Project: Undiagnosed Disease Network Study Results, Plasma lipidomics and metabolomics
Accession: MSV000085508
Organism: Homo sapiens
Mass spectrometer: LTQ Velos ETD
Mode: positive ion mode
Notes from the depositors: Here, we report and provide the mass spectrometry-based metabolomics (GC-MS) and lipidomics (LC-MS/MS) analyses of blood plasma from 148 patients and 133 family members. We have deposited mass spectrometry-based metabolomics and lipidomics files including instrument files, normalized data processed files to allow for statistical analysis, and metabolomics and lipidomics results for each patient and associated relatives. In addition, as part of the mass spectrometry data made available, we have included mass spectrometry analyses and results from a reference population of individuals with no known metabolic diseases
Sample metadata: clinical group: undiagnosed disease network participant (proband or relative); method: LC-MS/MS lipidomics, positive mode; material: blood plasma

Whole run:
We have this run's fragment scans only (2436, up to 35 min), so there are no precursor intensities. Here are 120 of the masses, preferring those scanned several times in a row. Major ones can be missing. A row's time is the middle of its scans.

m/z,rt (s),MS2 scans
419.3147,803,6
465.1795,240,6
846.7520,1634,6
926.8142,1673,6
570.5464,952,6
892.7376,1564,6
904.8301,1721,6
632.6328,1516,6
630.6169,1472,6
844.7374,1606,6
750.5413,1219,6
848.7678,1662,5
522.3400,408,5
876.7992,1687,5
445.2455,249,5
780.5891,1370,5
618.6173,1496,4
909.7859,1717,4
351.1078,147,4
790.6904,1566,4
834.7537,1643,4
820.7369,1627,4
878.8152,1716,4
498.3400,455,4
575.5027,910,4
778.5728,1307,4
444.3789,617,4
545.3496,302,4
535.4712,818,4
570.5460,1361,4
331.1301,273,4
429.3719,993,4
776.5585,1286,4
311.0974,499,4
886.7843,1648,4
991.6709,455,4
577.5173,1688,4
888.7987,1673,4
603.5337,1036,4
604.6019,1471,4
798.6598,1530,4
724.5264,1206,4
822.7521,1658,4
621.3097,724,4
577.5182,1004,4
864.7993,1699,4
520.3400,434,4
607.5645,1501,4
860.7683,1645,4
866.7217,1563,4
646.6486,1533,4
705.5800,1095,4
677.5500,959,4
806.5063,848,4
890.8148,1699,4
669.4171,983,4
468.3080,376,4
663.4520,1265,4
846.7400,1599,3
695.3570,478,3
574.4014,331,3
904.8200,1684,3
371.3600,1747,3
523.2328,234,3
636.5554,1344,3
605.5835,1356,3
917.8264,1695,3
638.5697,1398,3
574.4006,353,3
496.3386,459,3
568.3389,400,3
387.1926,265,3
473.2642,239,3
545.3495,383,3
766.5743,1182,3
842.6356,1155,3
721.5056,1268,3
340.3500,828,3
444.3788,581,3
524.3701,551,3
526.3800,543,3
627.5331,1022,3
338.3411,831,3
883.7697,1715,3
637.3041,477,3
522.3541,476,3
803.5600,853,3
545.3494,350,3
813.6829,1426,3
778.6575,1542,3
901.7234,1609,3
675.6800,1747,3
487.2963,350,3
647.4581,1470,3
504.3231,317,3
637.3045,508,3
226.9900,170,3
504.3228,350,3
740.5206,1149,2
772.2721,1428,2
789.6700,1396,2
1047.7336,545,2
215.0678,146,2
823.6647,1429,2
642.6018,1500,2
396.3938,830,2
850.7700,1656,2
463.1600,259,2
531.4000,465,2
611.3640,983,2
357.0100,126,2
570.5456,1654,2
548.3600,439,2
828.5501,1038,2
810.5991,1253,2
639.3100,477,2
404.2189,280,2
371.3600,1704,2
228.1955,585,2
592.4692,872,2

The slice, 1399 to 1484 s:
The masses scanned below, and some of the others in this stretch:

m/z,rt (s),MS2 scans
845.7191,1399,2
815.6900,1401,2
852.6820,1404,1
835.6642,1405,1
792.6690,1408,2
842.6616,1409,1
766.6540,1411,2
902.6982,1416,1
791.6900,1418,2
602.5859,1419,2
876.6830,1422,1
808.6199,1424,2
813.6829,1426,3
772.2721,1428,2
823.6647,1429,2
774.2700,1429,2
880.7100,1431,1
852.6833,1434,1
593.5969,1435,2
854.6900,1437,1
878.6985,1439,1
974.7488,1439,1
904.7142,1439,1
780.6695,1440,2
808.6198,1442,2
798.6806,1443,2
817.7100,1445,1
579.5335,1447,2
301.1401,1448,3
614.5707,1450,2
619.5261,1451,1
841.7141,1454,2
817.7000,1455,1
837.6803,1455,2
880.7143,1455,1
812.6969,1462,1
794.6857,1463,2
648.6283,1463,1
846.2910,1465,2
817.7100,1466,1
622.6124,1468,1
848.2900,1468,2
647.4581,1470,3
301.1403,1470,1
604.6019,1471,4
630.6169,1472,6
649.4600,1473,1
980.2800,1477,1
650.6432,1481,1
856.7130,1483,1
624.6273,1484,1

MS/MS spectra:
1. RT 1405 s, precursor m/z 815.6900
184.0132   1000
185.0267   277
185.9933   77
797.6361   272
A weak lead: SM 42:2;O2, C47H93N2O6P, [M+H]+. The selected precursor is its M+2 isotope peak. Estimated probability 0.59.

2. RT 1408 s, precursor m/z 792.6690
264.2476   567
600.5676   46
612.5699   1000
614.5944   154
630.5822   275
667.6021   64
Likely the lipid HexCer 42:2;O2 (C48H91NO8, [M+H-H2O]+). A better scan would help confirm this. Estimated probability 0.76.
Peak assignments: 612.5699 = C41H74NO2+; 630.5822 = C41H76NO3+; 667.6021 = C45H79O3+

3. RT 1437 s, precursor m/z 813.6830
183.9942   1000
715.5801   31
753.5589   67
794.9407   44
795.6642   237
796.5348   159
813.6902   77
Best ion formula, uncertain: C47H94N2O6P+. A better scan would help confirm this.

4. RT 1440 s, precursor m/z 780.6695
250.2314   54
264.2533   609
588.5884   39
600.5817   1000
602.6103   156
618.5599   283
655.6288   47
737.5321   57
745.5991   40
Likely formula C47H91NO8 ([M+H-H2O]+, ion C47H90NO7+). Estimated probability 0.92. Likely class: Sphingolipids. A better scan would help confirm this.
Peak assignments: 600.5817 = C41H76O2+•; 618.5599 = C40H74O4+•

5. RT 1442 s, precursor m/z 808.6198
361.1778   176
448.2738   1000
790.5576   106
Composition C47H87NO7P+; not identified further. A better scan would help confirm this. Estimated probability 0.97.
Peak assignments: 361.1778 = C17H30O6P+; 448.2738 = C26H41O4P+•

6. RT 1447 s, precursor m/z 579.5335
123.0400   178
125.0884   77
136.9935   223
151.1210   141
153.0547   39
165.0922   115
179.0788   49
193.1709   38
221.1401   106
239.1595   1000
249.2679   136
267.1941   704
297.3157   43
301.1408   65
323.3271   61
Composition C37H71O4+; not identified further. A better scan would help confirm this.

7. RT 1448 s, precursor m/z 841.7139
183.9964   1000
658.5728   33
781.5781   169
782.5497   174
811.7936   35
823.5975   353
Composition C49H98N2O6P+; not identified further. A better scan would help confirm this.

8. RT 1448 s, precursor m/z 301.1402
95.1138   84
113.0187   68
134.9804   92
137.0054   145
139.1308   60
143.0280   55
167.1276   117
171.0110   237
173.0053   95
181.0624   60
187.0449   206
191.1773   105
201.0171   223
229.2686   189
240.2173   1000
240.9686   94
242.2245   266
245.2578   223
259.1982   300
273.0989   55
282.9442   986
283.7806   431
Composition C16H22NaO4+; not identified further. This ion alone may not settle the call.

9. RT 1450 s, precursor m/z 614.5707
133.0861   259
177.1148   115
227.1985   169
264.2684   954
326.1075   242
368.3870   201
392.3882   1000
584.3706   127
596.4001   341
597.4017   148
Composition C37H76NO5+; not identified further. A better scan would help confirm this.

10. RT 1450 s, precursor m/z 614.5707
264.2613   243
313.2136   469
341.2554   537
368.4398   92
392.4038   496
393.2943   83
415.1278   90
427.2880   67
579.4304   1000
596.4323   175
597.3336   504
Best ion formula, uncertain: C37H76NO5+. A better scan would help confirm this.

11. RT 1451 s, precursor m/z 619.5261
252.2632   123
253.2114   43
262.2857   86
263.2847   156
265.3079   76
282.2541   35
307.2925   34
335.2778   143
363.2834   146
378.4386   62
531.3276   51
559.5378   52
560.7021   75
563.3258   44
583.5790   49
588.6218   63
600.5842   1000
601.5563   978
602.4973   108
Likely inorganic or metal-containing ion. A better scan would help confirm this. Estimated probability 0.78.

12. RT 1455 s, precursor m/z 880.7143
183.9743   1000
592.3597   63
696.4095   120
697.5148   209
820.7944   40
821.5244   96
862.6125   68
Best ion formula, uncertain: C52H99NO7P+. A better scan would help confirm this. Some main peaks are unassigned, so the spectrum may be mixed.

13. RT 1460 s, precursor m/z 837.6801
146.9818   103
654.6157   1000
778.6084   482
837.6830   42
Likely the lipid SM 42:1;O2 (C47H95N2O6P, [M+Na]+). Estimated probability 0.83.
Peak assignments: 146.9818 = C2H5NaO4P+; 778.6084 = C44H86NNaO6P+ (loss of C3H9N); 837.6830 = precursor

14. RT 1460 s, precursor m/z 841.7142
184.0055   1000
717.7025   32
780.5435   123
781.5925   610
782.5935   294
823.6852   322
Composition C49H98N2O6P+; not identified further. A better scan would help confirm this.

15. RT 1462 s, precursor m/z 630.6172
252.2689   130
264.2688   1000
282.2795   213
A weak lead: Cer 42:2;O2, C42H81NO3, [M+H-H2O]+. Estimated probability 0.67.
Peak assignments: 252.2689 = C17H34N+; 264.2688 = C18H34N+; 282.2795 = C18H36NO+

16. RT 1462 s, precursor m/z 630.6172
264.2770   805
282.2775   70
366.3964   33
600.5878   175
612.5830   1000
Likely the lipid Cer 42:2;O2 (C42H81NO3, [M+H-H2O]+). A better scan would help confirm this. Estimated probability 0.80.
Peak assignments: 612.5830 = C42H76O2+•

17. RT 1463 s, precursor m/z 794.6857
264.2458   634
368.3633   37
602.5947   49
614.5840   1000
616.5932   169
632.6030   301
Likely formula C48H93NO8 ([M+H-H2O]+, ion C48H92NO7+). Estimated probability 0.92. Likely class: Sphingolipids. A better scan would help confirm this.
Peak assignments: 616.5932 = C45H76+•

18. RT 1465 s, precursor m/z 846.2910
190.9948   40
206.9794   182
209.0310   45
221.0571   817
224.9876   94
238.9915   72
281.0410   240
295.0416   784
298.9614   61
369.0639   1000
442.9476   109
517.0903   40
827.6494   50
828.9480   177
Likely siloxane background ion. A better scan would help confirm this. Estimated probability 0.93.

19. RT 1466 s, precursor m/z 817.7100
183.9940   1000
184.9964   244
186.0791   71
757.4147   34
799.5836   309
Best ion formula, uncertain: C47H98N2O6P+. A better scan would help confirm this.

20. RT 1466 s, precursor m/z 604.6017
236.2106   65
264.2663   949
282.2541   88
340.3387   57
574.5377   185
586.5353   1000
Best ion formula, uncertain: C40H78NO2+. Some main peaks are unassigned, so the spectrum may be mixed.

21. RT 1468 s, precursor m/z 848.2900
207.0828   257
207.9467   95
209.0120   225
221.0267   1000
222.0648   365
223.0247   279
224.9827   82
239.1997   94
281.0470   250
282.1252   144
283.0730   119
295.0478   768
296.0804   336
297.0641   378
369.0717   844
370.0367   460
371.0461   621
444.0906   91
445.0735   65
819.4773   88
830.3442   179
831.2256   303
Likely siloxane background ion. A better scan would help confirm this. Estimated probability 0.93.

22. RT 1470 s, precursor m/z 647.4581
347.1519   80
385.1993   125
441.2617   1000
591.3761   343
Composition C42H64O3P+; not identified further. A better scan would help confirm this. Some main peaks are unassigned, so the spectrum may be mixed.

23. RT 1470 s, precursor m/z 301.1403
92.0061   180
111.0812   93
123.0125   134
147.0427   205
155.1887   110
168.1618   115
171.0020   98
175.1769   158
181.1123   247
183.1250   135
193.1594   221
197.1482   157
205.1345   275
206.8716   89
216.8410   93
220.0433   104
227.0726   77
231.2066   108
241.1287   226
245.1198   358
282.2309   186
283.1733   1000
Best ion formula, uncertain: C16H22NaO4+.

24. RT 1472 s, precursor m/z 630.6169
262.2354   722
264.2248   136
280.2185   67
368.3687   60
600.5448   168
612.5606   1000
Best ion formula, uncertain: C42H80NO2+. A better scan would help confirm this. Some main peaks are unassigned, so the spectrum may be mixed.

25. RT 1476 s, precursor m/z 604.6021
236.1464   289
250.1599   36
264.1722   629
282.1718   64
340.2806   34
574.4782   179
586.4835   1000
Composition C40H78NO2+; not identified further. A better scan would help confirm this. Some main peaks are unassigned, so the spectrum may be mixed.

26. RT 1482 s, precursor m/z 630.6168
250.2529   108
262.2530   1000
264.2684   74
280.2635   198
A weak lead: Cer 42:2;O2, C42H81NO3, [M+H-H2O]+. Estimated probability 0.65.
Peak assignments: 250.2529 = C17H32N+; 262.2530 = C18H32N+; 264.2684 = C18H34N+; 280.2635 = C18H34NO+

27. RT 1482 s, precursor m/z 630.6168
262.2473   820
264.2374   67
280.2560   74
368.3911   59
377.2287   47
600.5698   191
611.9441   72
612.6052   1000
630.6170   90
Likely inorganic or metal-containing ion. Estimated probability 0.80.

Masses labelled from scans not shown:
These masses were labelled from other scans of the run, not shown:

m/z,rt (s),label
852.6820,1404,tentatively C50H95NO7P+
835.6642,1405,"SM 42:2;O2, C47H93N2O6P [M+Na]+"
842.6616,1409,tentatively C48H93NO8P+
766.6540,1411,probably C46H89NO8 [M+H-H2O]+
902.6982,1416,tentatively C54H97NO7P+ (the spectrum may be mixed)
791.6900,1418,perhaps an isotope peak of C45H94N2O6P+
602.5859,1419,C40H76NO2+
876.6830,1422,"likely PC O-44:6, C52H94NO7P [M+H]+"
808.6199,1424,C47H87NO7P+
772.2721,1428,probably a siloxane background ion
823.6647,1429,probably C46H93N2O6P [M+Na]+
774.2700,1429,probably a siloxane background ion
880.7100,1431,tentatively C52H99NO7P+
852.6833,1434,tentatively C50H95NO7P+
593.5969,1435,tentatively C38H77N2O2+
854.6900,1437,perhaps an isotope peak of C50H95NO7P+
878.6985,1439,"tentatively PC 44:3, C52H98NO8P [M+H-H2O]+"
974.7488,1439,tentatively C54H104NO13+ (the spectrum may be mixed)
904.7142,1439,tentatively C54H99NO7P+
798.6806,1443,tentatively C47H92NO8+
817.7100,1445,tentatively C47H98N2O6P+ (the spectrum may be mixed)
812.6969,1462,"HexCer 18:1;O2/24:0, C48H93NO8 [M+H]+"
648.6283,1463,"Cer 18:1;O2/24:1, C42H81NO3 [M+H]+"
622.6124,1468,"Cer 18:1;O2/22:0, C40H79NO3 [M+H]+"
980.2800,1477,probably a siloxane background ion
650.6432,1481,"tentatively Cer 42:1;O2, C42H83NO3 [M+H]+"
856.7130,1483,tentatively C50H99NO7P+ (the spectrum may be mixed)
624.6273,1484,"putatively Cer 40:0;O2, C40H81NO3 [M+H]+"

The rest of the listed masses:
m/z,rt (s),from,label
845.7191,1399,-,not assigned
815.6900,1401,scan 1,perhaps an isotope peak of C47H94N2O6P+
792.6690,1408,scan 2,"likely HexCer 42:2;O2, C48H91NO8 [M+H-H2O]+"
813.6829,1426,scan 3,tentatively C47H94N2O6P+
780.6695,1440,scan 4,probably C47H91NO8 [M+H-H2O]+
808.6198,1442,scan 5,probably C47H87NO7P+
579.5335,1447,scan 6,probably C37H71O4+
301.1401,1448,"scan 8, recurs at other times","probably C16H22NaO4+ (perhaps background, or a peak's tail)"
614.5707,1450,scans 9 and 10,probably C37H76NO5+
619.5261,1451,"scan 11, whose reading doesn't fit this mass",not assigned
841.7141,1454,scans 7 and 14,probably C49H98N2O6P+
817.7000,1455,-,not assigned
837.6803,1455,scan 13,"likely SM 42:1;O2, C47H95N2O6P [M+Na]+"
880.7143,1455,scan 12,tentatively C52H99NO7P+ (the spectrum may be mixed)
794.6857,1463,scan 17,probably C48H93NO8 [M+H-H2O]+
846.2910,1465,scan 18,probably a siloxane background ion
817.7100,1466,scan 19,tentatively C47H98N2O6P+
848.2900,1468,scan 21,probably a siloxane background ion
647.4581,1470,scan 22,probably C42H64O3P+ (the spectrum may be mixed)
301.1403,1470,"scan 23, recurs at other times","tentatively C16H22NaO4+ (perhaps background, or a peak's tail)"
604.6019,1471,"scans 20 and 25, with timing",probably [M+H-H2O]+ of the molecule that gives 622.6124 (Cer 18:1;O2/22:0)
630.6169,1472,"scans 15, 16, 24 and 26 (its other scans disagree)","likely Cer 42:2;O2, C42H81NO3 [M+H-H2O]+"
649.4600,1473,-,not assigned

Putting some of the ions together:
- At 1468 s, 2 masses probably come from one molecule, Cer 18:1;O2/22:0 (C40H79NO3): 622.6124 [M+H]+ and 604.6019 [M+H-H2O]+.